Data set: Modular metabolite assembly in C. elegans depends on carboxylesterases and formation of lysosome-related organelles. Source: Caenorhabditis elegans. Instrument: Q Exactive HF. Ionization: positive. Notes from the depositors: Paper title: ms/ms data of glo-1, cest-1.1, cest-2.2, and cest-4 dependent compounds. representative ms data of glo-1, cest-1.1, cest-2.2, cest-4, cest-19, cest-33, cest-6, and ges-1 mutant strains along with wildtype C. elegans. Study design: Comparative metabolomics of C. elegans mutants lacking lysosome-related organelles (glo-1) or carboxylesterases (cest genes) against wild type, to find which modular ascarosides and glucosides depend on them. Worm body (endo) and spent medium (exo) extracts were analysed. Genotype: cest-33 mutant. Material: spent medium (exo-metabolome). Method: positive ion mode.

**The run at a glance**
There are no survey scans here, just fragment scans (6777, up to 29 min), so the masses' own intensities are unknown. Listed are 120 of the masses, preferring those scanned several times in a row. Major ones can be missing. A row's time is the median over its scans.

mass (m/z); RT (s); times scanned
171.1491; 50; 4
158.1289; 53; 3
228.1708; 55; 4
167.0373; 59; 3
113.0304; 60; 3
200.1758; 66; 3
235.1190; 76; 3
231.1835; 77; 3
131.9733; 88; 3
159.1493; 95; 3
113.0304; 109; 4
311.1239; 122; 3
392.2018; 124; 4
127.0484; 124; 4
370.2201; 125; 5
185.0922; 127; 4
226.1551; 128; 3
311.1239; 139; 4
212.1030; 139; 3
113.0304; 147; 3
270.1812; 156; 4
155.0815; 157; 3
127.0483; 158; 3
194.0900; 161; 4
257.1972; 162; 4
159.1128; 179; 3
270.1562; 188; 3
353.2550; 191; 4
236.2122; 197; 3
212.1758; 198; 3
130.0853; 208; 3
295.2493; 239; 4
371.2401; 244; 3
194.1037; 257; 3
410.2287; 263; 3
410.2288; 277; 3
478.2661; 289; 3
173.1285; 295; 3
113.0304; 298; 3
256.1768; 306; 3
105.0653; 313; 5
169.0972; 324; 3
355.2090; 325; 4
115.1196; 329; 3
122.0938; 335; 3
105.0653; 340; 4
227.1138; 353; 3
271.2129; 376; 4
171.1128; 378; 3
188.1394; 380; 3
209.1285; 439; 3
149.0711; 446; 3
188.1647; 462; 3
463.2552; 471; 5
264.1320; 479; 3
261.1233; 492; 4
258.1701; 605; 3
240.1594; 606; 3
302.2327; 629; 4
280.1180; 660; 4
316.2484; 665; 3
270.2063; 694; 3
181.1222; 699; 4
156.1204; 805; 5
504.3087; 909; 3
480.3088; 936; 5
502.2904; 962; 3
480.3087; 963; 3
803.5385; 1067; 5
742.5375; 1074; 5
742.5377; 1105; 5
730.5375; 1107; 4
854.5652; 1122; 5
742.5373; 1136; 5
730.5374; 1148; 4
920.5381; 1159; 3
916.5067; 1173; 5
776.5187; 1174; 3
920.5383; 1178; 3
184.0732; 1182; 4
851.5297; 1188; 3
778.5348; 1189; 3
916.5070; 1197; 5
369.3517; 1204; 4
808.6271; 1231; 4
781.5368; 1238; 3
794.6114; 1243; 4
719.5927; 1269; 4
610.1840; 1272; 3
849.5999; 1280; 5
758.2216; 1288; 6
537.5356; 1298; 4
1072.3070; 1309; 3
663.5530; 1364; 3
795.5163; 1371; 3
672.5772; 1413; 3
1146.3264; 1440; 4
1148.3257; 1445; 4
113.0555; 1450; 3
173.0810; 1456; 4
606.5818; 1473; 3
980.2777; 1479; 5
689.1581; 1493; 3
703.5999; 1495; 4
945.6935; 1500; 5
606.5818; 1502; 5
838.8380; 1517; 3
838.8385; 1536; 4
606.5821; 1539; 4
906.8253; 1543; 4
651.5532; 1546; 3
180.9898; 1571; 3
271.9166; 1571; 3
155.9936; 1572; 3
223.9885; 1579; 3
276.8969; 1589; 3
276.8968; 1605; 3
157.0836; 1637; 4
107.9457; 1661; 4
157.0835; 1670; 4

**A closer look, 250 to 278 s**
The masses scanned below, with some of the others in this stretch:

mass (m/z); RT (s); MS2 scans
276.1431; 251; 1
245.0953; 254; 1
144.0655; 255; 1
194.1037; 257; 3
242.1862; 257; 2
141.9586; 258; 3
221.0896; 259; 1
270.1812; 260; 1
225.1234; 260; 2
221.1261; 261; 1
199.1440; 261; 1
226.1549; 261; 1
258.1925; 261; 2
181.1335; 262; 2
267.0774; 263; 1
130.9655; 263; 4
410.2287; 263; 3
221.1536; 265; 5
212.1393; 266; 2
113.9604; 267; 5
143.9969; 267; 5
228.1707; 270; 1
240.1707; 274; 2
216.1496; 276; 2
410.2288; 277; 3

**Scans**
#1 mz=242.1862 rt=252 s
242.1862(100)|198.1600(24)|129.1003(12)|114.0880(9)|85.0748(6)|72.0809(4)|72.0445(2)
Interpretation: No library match. No formula scored well. Low-mass fragments fit 72.0809 C4H10N+, 72.0445 C3H6NO+.

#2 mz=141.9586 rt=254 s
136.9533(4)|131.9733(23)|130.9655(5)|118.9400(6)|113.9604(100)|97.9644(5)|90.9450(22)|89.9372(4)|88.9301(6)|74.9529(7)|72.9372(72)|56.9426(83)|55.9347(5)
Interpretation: Reads as inorganic or metal-containing ion. Estimated probability 0.80.

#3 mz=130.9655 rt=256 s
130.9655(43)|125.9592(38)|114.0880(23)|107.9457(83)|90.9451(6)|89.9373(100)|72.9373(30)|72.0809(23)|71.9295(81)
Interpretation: Reads as inorganic or metal-containing ion. Estimated probability 0.80.

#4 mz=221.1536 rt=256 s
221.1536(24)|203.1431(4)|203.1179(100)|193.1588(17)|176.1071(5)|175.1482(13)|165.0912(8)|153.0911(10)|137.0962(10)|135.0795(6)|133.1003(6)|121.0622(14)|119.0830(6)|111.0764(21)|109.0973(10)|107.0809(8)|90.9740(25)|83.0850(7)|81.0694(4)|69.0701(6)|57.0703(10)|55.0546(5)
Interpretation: Composition C14H21O2+; not identified further. Some main peaks are unassigned, so the spectrum may be mixed.

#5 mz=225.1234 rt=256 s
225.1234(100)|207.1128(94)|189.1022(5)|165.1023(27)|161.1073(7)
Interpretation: Ion C11H17N2O3+, likely [M+H]+ of C11H16N2O3; structure open. Estimated probability 0.95.
Peak assignments: m/z 225.1234 precursor; m/z 207.1128 C11H15N2O2+; m/z 189.1022 C11H13N2O+; m/z 165.1023 C9H13N2O+; m/z 161.1073 C10H13N2+

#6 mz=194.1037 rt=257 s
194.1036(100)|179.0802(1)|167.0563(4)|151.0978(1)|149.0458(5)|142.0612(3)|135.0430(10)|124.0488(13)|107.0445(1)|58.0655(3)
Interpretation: Ion C8H12N5O+, likely [M+H]+ of C8H11N5O; structure open.

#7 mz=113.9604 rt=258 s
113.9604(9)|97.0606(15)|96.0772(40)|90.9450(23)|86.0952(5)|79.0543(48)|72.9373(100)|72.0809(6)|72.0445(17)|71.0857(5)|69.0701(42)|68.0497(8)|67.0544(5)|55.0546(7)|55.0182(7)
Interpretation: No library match. No formula scored well.

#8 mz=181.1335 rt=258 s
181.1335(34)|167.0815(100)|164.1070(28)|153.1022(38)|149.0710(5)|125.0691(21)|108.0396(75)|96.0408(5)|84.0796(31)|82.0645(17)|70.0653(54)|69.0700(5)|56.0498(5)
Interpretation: Best ion formula, uncertain: C10H17N2O+.

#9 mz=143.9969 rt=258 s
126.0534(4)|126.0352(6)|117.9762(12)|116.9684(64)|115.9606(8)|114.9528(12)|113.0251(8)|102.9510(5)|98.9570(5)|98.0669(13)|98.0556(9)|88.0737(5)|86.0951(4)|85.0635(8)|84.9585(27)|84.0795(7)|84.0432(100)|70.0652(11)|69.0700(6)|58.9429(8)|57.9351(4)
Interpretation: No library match. No formula scored well.

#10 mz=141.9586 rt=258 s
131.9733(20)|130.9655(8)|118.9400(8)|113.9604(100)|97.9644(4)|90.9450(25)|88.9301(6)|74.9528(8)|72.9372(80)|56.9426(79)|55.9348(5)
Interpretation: Reads as inorganic or metal-containing ion. Estimated probability 0.80.

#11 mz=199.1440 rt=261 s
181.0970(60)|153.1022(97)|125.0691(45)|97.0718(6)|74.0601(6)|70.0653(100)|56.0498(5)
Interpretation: Composition C10H19N2O2+; not identified further. Estimated probability 0.99.
Peak assignments: m/z 153.1022 C8H13N2O+; m/z 74.0601 C3H8NO+; m/z 70.0653 C4H8N+; m/z 56.0498 C3H6N+

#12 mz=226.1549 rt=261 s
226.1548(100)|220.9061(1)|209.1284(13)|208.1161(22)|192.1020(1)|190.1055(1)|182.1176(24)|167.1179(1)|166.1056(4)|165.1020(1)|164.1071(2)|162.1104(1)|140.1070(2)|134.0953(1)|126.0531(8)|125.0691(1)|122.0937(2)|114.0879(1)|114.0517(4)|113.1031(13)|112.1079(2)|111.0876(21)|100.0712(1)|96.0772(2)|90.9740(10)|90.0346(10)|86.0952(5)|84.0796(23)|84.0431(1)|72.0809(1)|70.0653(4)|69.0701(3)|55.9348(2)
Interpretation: Best ion formula, uncertain: C11H20N3O2+.

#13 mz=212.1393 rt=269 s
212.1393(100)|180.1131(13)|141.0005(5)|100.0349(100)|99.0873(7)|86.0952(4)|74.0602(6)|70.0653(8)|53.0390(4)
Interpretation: Best ion formula, uncertain: C10H18N3O2+.

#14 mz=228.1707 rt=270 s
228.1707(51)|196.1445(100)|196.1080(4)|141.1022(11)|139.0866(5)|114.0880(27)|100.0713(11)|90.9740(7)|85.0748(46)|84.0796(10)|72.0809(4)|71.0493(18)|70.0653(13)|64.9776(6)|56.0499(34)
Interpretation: Ion C11H22N3O2+, likely [M+H]+ of C11H21N3O2; structure open. Estimated probability 0.80.
Peak assignments: m/z 228.1707 precursor; m/z 196.1445 C10H18N3O+; m/z 141.1022 C7H13N2O+; m/z 139.0866 C7H11N2O+; m/z 85.0748 C4H9N2+; m/z 84.0796 C5H10N+; m/z 72.0809 C4H10N+; m/z 71.0493 C4H7O+; m/z 70.0653 C4H8N+; m/z 56.0499 C3H6N+

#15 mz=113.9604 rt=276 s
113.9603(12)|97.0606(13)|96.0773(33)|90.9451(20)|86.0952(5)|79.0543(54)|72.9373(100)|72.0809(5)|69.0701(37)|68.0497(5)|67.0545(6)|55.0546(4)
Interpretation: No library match. No formula scored well.

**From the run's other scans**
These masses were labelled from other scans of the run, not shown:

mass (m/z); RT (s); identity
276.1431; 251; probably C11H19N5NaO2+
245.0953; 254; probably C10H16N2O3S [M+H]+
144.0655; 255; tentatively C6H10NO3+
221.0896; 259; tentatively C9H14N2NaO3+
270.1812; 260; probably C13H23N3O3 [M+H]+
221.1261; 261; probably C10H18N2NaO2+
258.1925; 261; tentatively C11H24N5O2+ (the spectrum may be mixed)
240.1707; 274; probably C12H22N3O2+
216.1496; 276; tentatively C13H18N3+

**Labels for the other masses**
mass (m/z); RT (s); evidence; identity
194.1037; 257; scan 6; probably C8H11N5O [M+H]+
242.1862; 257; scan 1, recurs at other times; not assigned (perhaps background, or a peak's tail)
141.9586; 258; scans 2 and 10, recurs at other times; probably an inorganic or metal-containing ion (perhaps background, or a peak's tail)
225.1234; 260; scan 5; probably C11H16N2O3 [M+H]+
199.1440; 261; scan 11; C10H19N2O2+
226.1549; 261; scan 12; tentatively C11H20N3O2+
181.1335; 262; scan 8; tentatively C10H17N2O+
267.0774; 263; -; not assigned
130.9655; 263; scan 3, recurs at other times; probably an inorganic or metal-containing ion (perhaps background, or a peak's tail)
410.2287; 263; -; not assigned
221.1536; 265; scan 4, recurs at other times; probably C14H21O2+ (the spectrum may be mixed) (perhaps background, or a peak's tail)
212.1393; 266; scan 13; tentatively C10H18N3O2+
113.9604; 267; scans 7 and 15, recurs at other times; not assigned (perhaps background, or a peak's tail)
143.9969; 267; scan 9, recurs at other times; not assigned (perhaps background, or a peak's tail)
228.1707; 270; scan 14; probably C11H21N3O2 [M+H]+
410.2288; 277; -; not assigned